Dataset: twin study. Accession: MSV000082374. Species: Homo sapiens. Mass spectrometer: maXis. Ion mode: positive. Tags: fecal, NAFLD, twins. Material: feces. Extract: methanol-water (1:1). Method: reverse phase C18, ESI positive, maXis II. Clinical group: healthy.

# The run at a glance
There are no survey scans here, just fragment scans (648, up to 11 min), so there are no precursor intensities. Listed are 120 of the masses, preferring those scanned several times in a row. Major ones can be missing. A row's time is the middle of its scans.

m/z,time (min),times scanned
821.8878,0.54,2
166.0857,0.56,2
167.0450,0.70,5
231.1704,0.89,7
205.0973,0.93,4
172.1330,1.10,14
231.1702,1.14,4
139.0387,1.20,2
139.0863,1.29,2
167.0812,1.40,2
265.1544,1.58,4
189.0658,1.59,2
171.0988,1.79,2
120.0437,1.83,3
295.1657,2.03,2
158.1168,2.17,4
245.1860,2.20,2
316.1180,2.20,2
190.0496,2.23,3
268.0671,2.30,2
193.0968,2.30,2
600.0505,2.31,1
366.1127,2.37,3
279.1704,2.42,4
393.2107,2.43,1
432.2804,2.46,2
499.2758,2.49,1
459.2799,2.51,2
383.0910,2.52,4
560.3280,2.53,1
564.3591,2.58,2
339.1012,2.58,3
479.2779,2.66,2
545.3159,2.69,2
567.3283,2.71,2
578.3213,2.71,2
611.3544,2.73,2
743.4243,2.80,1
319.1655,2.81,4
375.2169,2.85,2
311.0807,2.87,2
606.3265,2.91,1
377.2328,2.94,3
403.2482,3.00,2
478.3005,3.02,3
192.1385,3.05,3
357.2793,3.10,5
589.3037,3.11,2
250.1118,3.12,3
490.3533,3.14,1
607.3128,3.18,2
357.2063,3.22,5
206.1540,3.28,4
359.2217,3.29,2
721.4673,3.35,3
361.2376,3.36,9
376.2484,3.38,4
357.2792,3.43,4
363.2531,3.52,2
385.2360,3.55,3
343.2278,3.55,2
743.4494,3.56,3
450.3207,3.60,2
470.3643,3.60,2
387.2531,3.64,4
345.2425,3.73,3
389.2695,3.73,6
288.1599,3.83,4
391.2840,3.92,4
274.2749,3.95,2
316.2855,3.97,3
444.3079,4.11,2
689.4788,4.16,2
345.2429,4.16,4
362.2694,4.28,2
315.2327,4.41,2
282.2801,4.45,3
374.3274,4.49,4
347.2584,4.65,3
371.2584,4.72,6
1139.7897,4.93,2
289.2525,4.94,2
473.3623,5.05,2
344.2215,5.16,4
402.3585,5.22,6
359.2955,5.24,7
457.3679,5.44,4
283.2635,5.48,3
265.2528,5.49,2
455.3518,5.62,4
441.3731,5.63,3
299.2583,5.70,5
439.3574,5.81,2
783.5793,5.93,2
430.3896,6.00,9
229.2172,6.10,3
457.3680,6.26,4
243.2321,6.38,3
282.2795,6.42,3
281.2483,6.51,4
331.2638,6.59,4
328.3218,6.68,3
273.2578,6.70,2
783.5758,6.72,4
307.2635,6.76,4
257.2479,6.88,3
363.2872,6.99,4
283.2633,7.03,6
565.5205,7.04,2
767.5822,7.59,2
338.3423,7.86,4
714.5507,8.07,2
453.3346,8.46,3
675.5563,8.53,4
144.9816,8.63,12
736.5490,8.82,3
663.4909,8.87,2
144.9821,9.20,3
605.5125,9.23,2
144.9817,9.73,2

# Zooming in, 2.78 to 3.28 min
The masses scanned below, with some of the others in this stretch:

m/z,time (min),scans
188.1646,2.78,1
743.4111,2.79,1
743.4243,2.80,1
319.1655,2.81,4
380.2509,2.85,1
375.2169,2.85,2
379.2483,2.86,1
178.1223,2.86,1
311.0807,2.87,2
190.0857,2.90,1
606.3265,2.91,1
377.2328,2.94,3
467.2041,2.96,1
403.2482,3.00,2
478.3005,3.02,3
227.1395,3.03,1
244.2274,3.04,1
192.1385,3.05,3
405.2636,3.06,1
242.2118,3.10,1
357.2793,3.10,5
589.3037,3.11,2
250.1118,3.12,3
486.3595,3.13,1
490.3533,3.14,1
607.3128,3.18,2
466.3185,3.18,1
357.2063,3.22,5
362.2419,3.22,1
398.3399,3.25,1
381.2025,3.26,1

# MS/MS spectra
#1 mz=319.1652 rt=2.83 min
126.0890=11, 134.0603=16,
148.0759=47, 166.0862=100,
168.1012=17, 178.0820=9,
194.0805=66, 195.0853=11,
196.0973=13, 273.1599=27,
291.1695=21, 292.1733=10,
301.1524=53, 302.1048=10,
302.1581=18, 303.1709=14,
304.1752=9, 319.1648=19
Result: Ion C17H23N2O4+, likely [M+H]+ of C17H22N2O4; structure open. Estimated probability 0.92.
Peak formulas, by exact mass:
134.0603 C8H8NO+
148.0759 C9H10NO+
166.0862 C9H12NO2+
168.1012 C9H14NO2+
194.0805 C10H12NO3+
196.0973 C10H14NO3+
273.1599 C16H21N2O2+ (CH2O2 lost)
291.1695 C16H23N2O3+ (CO lost)
301.1524 C17H21N2O3+ (H2O lost)
319.1648 C17H23N2O4+ precursor

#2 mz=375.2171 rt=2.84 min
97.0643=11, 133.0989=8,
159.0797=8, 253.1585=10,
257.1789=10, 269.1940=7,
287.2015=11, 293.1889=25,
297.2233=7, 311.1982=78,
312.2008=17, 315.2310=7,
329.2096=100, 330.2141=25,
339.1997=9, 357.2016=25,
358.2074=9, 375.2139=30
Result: Ion C22H31O5+, likely [M+H]+ of C22H30O5; structure open. Estimated probability 0.96.
Peak formulas, by exact mass:
97.0643 C6H9O+
159.0797 C11H11O+
253.1585 C18H21O+
287.2015 C19H27O2+ (C3H4O3 lost)
293.1889 C21H25O+
311.1982 C21H27O2+ (CH2O2 + H2O lost)
329.2096 C21H29O3+ (CH2O2 lost)
375.2139 C22H31O5+ precursor

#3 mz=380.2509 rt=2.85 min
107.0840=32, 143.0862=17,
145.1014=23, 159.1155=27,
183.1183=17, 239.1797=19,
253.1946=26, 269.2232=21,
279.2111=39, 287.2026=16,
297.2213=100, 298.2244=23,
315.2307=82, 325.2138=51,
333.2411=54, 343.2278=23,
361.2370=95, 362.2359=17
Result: Ion C22H35O5+, likely [M+H]+ of C22H34O5; structure open. What was isolated is the M+1 isotope of that ion. Estimated probability 0.84.

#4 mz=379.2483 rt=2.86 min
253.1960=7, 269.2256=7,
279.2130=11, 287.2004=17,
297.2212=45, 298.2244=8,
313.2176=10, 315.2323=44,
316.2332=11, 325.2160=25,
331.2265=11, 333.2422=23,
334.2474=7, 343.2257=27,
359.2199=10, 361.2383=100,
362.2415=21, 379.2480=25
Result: Ion C22H35O5+, likely [M+H]+ of C22H34O5; structure open. Estimated probability 0.91.
Peak formulas, by exact mass:
269.2256 C20H29+
287.2004 C19H27O2+ (C3H8O3 lost)
297.2212 C21H29O+
315.2323 C21H31O2+ (CH2O2 + H2O lost)
325.2160 C22H29O2+ (3 H2O lost)
331.2265 C21H31O3+ (CH4O2 lost)
333.2422 C21H33O3+ (CH2O2 lost)
343.2257 C22H31O3+ (2 H2O lost)
361.2383 C22H33O4+ (H2O lost)
379.2480 C22H35O5+ precursor

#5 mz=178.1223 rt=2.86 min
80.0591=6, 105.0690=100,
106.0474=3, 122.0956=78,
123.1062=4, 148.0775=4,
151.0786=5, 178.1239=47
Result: [M+H]+ of C11H15NO, probably N-Phenethylpropionamide, CCC(=O)NCCc1ccccc1. Estimated probability 0.77.
Peak formulas, by exact mass:
105.0690 C8H9+ (C3H7NO lost)
122.0956 C8H12N+ (C3H4O lost)
178.1239 C11H16NO+ precursor
Possible structures for C11H15NO [M+H]+ (probability):
N-Phenethylpropionamide, CCC(=O)NCCc1ccccc1 (77%)
none of these (23%)

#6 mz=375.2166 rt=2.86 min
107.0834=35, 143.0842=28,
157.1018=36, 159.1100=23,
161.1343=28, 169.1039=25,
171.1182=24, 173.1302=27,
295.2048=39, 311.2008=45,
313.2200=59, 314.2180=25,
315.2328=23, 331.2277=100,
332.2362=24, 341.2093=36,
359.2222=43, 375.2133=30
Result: Ion C22H31O5+, likely [M+H]+ of C22H30O5; structure open.

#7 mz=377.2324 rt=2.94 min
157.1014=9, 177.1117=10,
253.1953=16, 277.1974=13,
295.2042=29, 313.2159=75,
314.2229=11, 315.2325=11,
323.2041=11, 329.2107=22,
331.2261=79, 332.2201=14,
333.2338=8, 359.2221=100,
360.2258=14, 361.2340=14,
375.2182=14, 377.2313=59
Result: Ion C22H33O5+, likely [M+H]+ of C22H32O5; structure open. Estimated probability 0.89.
Peak formulas, by exact mass:
157.1014 C12H13+
253.1953 C19H25+
295.2042 C21H27O+
313.2159 C21H29O2+ (CH2O2 + H2O lost)
314.2229 C21H30O2+•
315.2325 C21H31O2+ (CH2O3 lost)
329.2107 C21H29O3+ (CH4O2 lost)
331.2261 C21H31O3+ (CH2O2 lost)
359.2221 C22H31O4+ (H2O lost)
377.2313 C22H33O5+ precursor

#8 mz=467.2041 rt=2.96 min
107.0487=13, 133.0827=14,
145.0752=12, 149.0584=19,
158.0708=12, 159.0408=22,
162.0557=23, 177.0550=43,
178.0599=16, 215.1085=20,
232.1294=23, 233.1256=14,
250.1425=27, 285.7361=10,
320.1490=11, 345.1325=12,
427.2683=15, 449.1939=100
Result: Neutral losses: H2O to 449.1939. Fragments with one fitting formula: 145.0752 C9H9N2+.

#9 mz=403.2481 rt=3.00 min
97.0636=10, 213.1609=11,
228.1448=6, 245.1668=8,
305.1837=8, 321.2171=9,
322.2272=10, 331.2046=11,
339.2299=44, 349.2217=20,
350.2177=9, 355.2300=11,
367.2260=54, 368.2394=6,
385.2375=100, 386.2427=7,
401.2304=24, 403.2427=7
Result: Ion formula C24H35O5+; adduct and structure open. Estimated probability 1.00. Likely class: Steroids and steroid derivatives.
Peak formulas, by exact mass:
97.0636 C6H9O+
331.2046 C24H27O+
339.2299 C23H31O2+ (CH2O2 + H2O lost)
367.2260 C24H31O3+ (2 H2O lost)
385.2375 C24H33O4+ (H2O lost)
403.2427 C24H35O5+ precursor

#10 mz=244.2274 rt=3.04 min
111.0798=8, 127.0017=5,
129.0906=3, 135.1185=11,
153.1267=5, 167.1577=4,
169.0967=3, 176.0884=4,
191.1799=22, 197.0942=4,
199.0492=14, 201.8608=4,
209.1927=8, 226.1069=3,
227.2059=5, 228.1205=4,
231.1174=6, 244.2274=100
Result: Best ion formula, uncertain: C14H30NO2+.

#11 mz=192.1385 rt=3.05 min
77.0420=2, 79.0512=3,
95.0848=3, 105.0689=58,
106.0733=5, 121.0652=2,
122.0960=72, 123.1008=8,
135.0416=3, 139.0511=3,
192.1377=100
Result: Ion C12H18NO+, likely [M+H]+ of C12H17NO; structure open. Estimated probability 0.99.
Peak formulas, by exact mass:
105.0689 C8H9+ (C4H9NO lost)
122.0960 C8H12N+ (C4H6O lost)
192.1377 C12H18NO+ precursor
Possible structures for C12H17NO [M+H]+ (probability):
N-Phenethylisobutyramide, CC(C)C(=O)NCCc1ccccc1 (24%)
C4 0 N-Acyl 2-phenylethylamine, CCCC(=O)NCCc1ccccc1 (13%)
none of these (63%)

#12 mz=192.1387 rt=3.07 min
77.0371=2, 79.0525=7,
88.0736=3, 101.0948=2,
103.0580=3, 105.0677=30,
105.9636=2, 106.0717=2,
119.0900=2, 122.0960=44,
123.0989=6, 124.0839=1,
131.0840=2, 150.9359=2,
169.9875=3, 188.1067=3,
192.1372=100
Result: Ion C12H18NO+, likely [M+H]+ of C12H17NO; structure open. This scan alone may not settle the call. Estimated probability 0.93.
Peak formulas, by exact mass:
101.0948 C6H13O+ (C6H5N lost)
122.0960 C8H12N+ (C4H6O lost)
192.1372 C12H18NO+ precursor
Possible structures for C12H17NO [M+H]+ (probability):
N-Phenethylisobutyramide, CC(C)C(=O)NCCc1ccccc1 (22%)
C4 0 N-Acyl 2-phenylethylamine, CCCC(=O)NCCc1ccccc1 (12%)
none of these (66%)

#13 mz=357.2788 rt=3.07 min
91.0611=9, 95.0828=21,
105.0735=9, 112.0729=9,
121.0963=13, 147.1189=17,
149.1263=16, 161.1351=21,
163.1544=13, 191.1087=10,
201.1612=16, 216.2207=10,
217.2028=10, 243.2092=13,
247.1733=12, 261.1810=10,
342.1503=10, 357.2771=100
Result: Best ion formula, uncertain: C24H37O2+. This scan alone may not settle the call. Much of the strong signal is not assigned to this ion.

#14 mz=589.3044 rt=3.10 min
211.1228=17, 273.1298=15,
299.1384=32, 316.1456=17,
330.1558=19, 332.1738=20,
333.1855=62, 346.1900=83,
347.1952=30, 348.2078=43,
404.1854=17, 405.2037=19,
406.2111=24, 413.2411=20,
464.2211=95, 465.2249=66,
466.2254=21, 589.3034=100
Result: Ion C33H41N4O6+, likely [M+H]+ of C33H40N4O6; structure open. Estimated probability 0.80. Likely class: Tetrapyrroles and derivatives.
Peak formulas, by exact mass:
211.1228 C14H15N2+
273.1298 C11H19N3O5+•
299.1384 C17H19N2O3+
330.1558 C18H22N2O4+•
332.1738 C21H22N3O+
333.1855 C23H25O2+
346.1900 C22H24N3O+
404.1854 C25H26NO4+
405.2037 C26H29O4+
406.2111 C24H28N3O3+
413.2411 C24H33N2O4+
464.2211 C31H30NO3+
465.2249 C28H33O6+
589.3034 C33H41N4O6+ precursor
Possible structures for C33H40N4O6 [M+H]+ (probability):
CC=C1C(=CC2=NC(=Cc3[nH]c(CC4NC(=O)C(CC)=C4C)c(C)c3CCC(=O)O)C(CCC(=O)O)=C2C)NC(=O)C1C (in silico) (10%)
none of these (90%)

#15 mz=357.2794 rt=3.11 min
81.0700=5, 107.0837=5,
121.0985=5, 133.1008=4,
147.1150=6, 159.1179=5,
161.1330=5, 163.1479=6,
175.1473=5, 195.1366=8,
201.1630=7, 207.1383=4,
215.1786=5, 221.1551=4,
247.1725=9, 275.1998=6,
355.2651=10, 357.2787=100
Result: Best ion formula, uncertain: C24H37O2+. Estimated probability 0.86.
Peak formulas, by exact mass:
81.0700 C6H9+
133.1008 C10H13+
161.1330 C12H17+
163.1479 C12H19+
175.1473 C13H19+
195.1366 C12H19O2+
201.1630 C15H21+
207.1383 C13H19O2+
215.1786 C16H23+
275.1998 C18H27O2+ (C6H10 lost)
357.2787 C24H37O2+ precursor

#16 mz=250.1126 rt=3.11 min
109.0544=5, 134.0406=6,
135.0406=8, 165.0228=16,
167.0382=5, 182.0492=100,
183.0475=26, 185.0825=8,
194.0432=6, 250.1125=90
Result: Ion C11H16N5S+, likely [M+H]+ of C11H15N5S; structure open. Estimated probability 0.94. Likely class: Imidazopyrimidines.
Peak formulas, by exact mass:
165.0228 C6H5N4S+ (C5H11N lost)
167.0382 C6H7N4S+ (C5H9N lost)
182.0492 C6H8N5S+ (C5H8 lost)
185.0825 C10H9N4+
250.1125 C11H16N5S+ precursor
Possible structures for C11H15N5S [M+H]+ (probability):
N-(3-methylbut-2-enyl)-2-methylsulfanyl-7H-purin-6-amine, CSc1nc(NCC=C(C)C)c2[nH]cnc2n1 (34%)
none of these (66%)

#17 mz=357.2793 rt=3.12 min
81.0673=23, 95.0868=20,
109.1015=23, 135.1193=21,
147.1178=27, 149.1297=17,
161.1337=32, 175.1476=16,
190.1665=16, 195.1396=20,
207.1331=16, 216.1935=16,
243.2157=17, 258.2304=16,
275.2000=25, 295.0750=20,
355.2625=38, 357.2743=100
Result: Fragments with one fitting formula: 109.1015 C8H13+.

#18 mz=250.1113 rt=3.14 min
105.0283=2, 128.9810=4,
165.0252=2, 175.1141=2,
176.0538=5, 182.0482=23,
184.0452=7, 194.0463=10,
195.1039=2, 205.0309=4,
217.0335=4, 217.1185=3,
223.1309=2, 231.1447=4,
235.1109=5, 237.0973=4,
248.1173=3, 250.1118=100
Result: Ion formula C11H16N5S+; adduct and structure open. This scan alone may not settle the call.

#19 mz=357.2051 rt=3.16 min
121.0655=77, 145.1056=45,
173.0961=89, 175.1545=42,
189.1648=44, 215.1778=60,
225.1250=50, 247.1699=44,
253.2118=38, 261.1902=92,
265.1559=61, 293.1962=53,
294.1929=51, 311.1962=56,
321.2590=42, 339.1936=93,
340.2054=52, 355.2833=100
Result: Best ion formula, uncertain: C22H29O4+. This scan alone may not settle the call.

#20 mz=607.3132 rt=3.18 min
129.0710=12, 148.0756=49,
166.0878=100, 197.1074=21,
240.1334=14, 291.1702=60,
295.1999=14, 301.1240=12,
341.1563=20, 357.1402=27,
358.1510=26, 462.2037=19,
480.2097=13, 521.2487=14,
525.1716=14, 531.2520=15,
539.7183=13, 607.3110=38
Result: Ion C33H43N4O7+, likely [M+H]+ of C33H42N4O7; structure open. Estimated probability 0.77. Likely class: Tetrapyrroles and derivatives. This scan alone may not settle the call.
Peak formulas, by exact mass:
148.0756 C9H10NO+
197.1074 C13H13N2+
240.1334 C11H18N3O3+
291.1702 C16H23N2O3+
295.1999 C16H27N2O3+
301.1240 C12H19N3O6+•
357.1402 C14H21N4O7+
358.1510 C19H22N2O5+•
480.2097 C26H30N3O6+
521.2487 C31H37O7+ (C2H6N4 lost)
607.3110 C33H43N4O7+ precursor

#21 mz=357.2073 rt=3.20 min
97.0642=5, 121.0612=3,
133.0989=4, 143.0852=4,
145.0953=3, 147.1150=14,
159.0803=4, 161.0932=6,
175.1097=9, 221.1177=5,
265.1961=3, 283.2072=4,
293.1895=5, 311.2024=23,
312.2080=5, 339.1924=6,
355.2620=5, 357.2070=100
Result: Ion formula C22H29O4+; adduct and structure open. This scan alone may not settle the call.

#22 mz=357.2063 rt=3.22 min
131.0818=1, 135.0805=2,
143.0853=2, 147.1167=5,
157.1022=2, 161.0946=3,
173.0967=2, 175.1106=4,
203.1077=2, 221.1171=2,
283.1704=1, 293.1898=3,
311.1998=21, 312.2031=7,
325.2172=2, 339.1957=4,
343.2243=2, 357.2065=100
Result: Ion C22H29O4+, likely [M+H]+ of C22H28O4; structure open. Estimated probability 0.91.
Peak formulas, by exact mass:
135.0805 C9H11O+
143.0853 C11H11+
147.1167 C11H15+
161.0946 C11H13O+
173.0967 C12H13O+
175.1106 C12H15O+
221.1171 C13H17O3+
293.1898 C21H25O+ (CH2O2 + H2O lost)
311.1998 C21H27O2+ (CH2O2 lost)
339.1957 C22H27O3+ (H2O lost)
357.2065 C22H29O4+ precursor
Possible structures for C22H28O4 [M+H]+ (probability):
CC(C(=O)O)C1CCC2C3C=CC4=CC(=O)CCC4(C)C3CC(=O)C12C (12%)
CC(O)(C(=O)O)C1=CCC2C3CCC4=CC(=O)CCC4(C)C3=CCC12C (5%)
none of these (83%)

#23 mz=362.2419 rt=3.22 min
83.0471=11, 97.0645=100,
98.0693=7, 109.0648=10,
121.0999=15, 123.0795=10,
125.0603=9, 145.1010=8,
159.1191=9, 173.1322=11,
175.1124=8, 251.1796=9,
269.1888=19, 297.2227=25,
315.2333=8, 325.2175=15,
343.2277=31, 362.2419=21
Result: Fragments with one fitting formula: 173.1322 C13H17+, 145.1010 C11H13+, 125.0603 C7H9O2+, 109.0648 C7H9O+.

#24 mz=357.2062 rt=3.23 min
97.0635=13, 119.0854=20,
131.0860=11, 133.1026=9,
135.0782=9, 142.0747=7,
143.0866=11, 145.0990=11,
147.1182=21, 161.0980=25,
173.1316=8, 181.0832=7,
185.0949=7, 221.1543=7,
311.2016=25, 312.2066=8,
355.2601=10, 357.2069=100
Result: Best ion formula, uncertain: C22H29O4+.

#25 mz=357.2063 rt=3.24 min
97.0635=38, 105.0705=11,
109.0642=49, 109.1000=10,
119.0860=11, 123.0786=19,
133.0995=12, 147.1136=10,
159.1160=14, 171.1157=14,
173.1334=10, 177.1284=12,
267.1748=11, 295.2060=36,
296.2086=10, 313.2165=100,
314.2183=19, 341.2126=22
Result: Ion C22H29O4+, likely [M+H]+ of C22H28O4; structure open. Estimated probability 0.90. Likely class: Steroids and steroid derivatives.
Peak formulas, by exact mass:
97.0635 C6H9O+
105.0705 C8H9+
109.0642 C7H9O+
109.1000 C8H13+
119.0860 C9H11+
159.1160 C12H15+
171.1157 C13H15+
267.1748 C19H23O+ (C3H6O3 lost)
295.2060 C21H27O+ (CH2O3 lost)
313.2165 C21H29O2+ (CO2 lost)

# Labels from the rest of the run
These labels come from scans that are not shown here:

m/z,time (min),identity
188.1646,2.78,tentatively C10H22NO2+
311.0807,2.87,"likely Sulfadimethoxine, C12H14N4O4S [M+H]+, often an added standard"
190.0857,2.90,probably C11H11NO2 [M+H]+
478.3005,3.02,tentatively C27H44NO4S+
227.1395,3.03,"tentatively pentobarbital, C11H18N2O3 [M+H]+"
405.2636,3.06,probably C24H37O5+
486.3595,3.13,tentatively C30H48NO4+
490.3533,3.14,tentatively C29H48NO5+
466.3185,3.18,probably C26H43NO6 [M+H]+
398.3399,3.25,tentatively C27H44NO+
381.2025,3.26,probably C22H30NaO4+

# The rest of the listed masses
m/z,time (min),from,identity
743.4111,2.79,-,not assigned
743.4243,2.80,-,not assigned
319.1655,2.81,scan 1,probably C17H22N2O4 [M+H]+
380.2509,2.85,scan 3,perhaps an isotope peak of C22H35O5+
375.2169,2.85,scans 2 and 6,probably C22H30O5 [M+H]+
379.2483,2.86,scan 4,probably C22H34O5 [M+H]+
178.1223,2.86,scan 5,"likely N-Phenethylpropionamide, C11H15NO [M+H]+"
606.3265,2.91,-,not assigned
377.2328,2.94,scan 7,probably C22H32O5 [M+H]+
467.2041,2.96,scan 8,not assigned
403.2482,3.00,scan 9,C24H35O5+
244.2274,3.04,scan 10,tentatively C14H30NO2+
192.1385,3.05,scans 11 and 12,probably C12H17NO [M+H]+
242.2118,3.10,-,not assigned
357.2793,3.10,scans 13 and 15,tentatively C24H37O2+ (the spectrum may be mixed)
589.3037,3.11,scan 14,probably C33H40N4O6 [M+H]+
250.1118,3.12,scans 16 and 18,probably C11H15N5S [M+H]+
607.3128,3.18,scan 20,probably C33H42N4O7 [M+H]+
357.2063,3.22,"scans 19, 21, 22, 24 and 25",probably C22H28O4 [M+H]+
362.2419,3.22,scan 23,not assigned